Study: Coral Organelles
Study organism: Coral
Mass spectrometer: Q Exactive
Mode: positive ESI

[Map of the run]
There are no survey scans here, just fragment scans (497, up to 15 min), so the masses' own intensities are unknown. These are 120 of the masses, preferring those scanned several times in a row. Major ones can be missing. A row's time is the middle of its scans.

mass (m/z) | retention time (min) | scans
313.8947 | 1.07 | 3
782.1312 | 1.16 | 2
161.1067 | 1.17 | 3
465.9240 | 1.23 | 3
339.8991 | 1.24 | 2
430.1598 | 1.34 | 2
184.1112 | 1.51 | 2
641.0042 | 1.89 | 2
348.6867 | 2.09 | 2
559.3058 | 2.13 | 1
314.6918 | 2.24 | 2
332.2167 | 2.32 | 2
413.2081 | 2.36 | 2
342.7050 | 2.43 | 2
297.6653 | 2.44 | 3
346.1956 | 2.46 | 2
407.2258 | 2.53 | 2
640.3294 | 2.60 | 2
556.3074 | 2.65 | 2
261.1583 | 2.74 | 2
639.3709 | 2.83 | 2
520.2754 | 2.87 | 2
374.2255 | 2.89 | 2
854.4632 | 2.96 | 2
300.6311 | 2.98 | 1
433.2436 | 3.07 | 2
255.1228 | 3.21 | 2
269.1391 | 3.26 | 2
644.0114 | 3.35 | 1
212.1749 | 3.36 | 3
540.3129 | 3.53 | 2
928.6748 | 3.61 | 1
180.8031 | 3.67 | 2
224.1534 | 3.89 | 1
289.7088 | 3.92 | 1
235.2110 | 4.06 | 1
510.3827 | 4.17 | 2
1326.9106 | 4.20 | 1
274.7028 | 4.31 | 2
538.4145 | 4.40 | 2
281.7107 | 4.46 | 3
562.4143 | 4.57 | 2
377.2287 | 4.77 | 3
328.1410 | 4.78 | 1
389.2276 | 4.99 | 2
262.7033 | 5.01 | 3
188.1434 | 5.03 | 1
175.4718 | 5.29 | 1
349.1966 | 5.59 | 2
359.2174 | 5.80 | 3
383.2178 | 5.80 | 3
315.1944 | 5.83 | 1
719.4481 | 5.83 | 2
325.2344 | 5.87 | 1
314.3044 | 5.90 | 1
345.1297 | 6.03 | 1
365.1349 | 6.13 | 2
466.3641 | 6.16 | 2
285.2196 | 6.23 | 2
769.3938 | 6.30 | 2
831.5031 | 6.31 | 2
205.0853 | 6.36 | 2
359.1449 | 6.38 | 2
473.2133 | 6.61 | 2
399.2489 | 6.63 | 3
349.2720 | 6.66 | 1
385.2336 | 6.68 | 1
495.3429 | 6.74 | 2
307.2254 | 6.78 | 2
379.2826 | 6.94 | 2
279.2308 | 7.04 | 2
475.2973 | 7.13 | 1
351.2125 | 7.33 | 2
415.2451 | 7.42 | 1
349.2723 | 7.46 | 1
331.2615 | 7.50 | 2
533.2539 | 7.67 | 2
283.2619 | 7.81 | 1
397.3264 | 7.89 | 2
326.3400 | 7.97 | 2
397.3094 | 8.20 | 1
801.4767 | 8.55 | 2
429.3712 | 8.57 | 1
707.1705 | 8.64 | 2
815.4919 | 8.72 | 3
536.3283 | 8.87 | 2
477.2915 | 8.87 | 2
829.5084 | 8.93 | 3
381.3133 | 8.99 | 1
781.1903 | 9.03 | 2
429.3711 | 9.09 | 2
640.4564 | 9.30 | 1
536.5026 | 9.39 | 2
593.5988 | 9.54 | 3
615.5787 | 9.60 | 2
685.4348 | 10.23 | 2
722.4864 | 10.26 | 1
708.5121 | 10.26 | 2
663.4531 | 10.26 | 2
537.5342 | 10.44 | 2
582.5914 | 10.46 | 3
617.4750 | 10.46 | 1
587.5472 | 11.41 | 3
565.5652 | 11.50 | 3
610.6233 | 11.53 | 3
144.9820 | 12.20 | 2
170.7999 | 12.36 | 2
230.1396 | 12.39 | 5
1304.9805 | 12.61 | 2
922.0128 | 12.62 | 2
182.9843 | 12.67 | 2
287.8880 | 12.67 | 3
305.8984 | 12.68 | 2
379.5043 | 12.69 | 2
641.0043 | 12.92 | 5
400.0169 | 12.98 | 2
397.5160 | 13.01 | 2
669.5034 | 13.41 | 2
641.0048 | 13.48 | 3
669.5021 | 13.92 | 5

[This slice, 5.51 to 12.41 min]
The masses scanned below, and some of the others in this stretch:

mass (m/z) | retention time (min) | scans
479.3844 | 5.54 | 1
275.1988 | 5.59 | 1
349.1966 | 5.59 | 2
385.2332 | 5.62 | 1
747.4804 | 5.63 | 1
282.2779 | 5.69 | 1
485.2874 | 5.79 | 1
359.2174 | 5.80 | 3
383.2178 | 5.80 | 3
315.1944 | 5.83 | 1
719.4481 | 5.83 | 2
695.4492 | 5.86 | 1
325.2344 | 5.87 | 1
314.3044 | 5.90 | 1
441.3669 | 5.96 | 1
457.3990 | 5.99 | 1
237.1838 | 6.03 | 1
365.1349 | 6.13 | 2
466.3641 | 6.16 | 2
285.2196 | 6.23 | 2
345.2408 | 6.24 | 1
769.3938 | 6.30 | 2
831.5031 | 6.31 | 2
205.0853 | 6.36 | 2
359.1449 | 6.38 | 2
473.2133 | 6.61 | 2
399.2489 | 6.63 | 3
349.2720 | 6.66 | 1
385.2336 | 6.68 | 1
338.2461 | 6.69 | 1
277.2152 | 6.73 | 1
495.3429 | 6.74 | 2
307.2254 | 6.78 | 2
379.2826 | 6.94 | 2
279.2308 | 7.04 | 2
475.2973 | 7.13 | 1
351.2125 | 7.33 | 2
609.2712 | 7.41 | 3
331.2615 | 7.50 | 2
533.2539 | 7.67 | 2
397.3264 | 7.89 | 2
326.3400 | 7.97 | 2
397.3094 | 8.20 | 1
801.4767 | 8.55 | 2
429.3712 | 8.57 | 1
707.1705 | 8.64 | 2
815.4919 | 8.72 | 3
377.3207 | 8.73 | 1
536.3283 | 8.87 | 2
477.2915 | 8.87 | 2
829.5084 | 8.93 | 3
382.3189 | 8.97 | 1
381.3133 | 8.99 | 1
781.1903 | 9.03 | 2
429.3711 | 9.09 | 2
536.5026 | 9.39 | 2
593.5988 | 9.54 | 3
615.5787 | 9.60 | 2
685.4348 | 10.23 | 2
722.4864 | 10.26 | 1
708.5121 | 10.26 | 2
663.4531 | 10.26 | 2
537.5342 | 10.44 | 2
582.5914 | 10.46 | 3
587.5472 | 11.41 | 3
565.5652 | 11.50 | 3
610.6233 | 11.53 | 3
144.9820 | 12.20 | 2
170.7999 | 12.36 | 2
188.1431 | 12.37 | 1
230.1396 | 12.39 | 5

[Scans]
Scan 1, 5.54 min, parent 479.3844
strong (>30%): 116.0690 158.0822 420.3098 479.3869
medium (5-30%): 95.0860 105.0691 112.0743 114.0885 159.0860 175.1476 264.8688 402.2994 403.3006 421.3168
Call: Ion formula probably C28H51N2O4+.

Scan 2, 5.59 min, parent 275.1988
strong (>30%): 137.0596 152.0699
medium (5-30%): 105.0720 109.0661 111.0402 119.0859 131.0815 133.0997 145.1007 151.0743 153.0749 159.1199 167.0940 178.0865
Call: Small ions: 145.1007 C11H13+. Formula: undetermined. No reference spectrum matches.

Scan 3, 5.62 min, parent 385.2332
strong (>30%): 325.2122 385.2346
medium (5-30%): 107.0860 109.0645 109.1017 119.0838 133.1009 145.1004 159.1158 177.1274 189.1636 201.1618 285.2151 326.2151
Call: Neutral losses: C2H4O2 to 325.2122. Small ions: 133.1009 C10H13+, 109.1017 C8H13+, 107.0860 C8H11+. Formula: undetermined. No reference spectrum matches.

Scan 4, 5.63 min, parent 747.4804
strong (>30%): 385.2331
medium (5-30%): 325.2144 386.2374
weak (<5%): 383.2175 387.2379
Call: Ion formula probably C44H68NaO8+. A better scan would help confirm this.

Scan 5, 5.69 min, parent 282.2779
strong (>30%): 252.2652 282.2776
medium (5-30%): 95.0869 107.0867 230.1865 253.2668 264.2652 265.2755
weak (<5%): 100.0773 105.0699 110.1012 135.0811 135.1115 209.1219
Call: Formula: undetermined. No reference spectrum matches.

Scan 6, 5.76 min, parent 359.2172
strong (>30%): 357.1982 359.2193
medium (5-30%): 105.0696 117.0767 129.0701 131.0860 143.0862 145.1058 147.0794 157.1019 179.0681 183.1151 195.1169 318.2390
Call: Small ions: 157.1019 C12H13+, 143.0862 C11H11+, 131.0860 C10H11+, 129.0701 C10H9+, 105.0696 C8H9+. Formula: undetermined. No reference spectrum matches.

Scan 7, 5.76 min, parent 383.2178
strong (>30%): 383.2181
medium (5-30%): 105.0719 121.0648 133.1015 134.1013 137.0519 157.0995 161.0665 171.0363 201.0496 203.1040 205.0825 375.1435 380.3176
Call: Small ions: 133.1015 C10H13+, 121.0648 C8H9O+. Formula: undetermined. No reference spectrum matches.

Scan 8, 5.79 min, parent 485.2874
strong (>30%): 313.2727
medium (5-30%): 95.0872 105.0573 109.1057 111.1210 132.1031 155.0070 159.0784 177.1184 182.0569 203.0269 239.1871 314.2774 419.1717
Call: The ion is C22H46O9P+.

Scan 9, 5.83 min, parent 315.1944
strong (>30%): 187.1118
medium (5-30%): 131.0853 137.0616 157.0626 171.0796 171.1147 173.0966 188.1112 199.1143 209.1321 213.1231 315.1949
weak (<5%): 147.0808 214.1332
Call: Ion formula probably C20H27O3+. A better scan would help confirm this.
Peaks: 315.1949 = C20H27O3+ precursor; 209.1321 = C16H17+; 187.1118 = C13H15O+; 173.0966 = C12H13O+; 171.0796 = C12H11O+; 147.0808 = C10H11O+; 131.0853 = C10H11+

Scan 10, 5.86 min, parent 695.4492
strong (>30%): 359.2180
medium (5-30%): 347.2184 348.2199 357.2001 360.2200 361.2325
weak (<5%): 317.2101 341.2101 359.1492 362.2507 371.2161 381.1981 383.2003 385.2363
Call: Ion formula probably C40H64NaO8+. A better scan would help confirm this.

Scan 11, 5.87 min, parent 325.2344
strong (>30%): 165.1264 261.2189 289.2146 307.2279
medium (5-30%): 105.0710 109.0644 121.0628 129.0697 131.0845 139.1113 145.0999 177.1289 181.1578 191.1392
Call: Neutral losses: CH2O2 + H2O to 261.2189. Formula: undetermined. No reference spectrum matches.

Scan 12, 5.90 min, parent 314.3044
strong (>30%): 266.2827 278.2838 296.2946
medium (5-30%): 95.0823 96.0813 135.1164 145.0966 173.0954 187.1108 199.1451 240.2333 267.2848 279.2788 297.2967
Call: Neutral losses: H2O to 296.2946, 2 H2O to 278.2838. Small ions: 96.0813 C6H10N+. Formula: undetermined. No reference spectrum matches.

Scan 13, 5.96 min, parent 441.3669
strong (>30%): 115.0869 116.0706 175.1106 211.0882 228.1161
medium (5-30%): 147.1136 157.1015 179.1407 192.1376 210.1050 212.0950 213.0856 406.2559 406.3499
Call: Small ions: 157.1015 C12H13+, 116.0706 C5H10NO2+, 115.0869 C5H11N2O+. Formula: undetermined. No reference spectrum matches.

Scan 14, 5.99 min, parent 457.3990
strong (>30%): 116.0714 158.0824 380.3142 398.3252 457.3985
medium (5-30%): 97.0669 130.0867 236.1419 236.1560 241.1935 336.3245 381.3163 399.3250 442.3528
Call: Neutral losses: C3H9N to 398.3252. Small ions: 130.0867 C6H12NO2+. Formula: undetermined. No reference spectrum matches.

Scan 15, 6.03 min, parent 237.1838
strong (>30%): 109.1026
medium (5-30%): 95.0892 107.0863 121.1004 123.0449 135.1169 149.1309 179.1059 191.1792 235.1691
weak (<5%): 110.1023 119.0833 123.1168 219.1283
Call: Ion formula probably C15H25O2+.

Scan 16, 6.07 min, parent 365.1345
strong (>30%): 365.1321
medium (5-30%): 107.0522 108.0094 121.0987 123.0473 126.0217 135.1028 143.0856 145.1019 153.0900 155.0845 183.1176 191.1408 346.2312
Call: Small ions: 145.1019 C11H13+, 143.0856 C11H11+. Formula: undetermined. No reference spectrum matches.

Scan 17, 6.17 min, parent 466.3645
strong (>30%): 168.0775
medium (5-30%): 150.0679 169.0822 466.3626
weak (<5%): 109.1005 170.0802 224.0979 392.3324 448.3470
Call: Tentative formulas, best first: C26H48N3O4+ 0.09. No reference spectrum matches.

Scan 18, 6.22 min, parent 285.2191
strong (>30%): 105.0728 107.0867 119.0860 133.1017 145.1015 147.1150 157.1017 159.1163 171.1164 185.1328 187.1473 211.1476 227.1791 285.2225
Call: Small ions: 171.1164 C13H15+, 133.1017 C10H13+, 119.0860 C9H11+. Formula: undetermined. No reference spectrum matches.

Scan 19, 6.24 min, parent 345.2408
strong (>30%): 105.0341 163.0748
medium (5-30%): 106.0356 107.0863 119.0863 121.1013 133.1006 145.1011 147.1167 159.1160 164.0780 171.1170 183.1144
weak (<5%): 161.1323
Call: Small ions: 171.1170 C13H15+, 147.1167 C11H15+, 145.1011 C11H13+, 121.1013 C9H13+. Formula: undetermined. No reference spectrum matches.

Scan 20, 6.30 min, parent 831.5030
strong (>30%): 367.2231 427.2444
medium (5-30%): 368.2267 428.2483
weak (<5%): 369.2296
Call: The ion is C48H72NaO10+.

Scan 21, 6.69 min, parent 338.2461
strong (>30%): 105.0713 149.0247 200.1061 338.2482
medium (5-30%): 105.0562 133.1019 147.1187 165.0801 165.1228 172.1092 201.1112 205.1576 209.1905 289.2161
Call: Small ions: 133.1019 C10H13+. Formula: undetermined. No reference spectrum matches.

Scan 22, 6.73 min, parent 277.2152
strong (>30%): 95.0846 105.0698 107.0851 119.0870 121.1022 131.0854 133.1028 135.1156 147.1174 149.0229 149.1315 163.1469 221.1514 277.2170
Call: Small ions: 147.1174 C11H15+, 131.0854 C10H11+, 107.0851 C8H11+, 105.0698 C8H9+. Formula: undetermined. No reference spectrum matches.

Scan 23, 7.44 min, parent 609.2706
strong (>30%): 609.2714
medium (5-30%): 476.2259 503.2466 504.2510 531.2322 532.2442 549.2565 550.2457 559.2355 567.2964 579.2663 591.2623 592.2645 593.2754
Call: Ion formula probably C35H37N4O6+.

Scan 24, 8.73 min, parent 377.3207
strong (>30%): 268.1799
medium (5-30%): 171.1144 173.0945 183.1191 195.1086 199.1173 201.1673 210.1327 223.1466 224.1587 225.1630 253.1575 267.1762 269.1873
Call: Formula: undetermined. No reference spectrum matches.

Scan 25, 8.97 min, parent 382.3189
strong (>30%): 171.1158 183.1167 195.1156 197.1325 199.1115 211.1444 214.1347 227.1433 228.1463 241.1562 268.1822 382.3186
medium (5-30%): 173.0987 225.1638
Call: Formula: undetermined. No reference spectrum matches.

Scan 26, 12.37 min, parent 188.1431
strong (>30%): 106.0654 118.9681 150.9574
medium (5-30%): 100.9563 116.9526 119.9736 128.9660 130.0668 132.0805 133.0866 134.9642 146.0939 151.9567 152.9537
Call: Ion formula probably C13H18N+. The call may need more than this one scan. Much of the strong signal is not assigned to this ion.

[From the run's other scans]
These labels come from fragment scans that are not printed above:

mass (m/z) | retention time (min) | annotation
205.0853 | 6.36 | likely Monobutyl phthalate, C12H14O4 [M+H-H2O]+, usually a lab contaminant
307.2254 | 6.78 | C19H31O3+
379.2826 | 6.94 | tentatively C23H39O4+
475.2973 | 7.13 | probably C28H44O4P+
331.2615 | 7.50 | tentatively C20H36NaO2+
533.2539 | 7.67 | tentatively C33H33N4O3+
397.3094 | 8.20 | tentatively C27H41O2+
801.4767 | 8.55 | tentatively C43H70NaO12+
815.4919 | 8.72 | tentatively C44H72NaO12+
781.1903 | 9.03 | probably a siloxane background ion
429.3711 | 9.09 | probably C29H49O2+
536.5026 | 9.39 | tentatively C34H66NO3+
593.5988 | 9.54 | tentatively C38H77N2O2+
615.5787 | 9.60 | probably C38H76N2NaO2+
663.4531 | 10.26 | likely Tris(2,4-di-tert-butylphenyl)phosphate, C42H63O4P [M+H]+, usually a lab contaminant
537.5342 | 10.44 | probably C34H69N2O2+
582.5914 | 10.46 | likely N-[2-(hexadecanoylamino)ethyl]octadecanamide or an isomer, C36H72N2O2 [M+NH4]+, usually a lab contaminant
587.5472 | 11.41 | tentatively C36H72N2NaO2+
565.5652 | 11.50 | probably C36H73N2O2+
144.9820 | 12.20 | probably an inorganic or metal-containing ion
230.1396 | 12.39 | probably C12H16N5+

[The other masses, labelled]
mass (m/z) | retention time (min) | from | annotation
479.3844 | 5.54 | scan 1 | tentatively C28H51N2O4+
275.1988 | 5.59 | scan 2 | no label
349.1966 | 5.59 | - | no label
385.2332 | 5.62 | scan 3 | no label
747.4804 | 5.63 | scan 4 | tentatively C44H68NaO8+
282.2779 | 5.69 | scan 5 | no label
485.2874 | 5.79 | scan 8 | probably C22H46O9P+
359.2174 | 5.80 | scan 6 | no label
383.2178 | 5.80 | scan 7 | no label
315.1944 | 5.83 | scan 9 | tentatively C20H27O3+
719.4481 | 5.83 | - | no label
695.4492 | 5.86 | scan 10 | tentatively C40H64NaO8+
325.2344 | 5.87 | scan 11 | no label
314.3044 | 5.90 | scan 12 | no label
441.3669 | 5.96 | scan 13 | no label
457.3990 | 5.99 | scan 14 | no label
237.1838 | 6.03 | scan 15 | tentatively C15H25O2+
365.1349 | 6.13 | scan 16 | no label
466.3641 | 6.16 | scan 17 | no label
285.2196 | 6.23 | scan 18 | no label
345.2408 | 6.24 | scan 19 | no label
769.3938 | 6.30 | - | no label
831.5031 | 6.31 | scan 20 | probably C48H72NaO10+
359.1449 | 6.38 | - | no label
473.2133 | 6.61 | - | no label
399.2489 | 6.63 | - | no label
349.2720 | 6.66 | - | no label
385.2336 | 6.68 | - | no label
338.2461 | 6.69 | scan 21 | no label
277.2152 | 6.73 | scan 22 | no label
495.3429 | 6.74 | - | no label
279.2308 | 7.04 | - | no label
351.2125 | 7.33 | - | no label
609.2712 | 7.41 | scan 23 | tentatively C35H37N4O6+
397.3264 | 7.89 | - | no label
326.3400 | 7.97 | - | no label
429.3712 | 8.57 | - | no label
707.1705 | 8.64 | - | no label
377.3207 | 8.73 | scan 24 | no label
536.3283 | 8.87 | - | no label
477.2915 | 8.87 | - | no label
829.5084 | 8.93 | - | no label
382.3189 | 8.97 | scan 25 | no label
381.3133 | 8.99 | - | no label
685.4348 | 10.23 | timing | probably [M+Na]+ of the molecule that gives 663.4531 (likely Tris(2,4-di-tert-butylphenyl)phosphate), usually a lab contaminant
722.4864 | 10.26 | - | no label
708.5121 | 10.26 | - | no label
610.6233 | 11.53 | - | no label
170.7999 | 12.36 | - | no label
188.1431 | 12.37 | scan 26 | tentatively C13H18N+ (the spectrum may be mixed)

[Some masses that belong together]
- At 10.26 min, 2 masses probably come from one molecule, likely Tris(2,4-di-tert-butylphenyl)phosphate (C42H63O4P), usually a lab contaminant: 663.4531 [M+H]+ and 685.4348 [M+Na]+.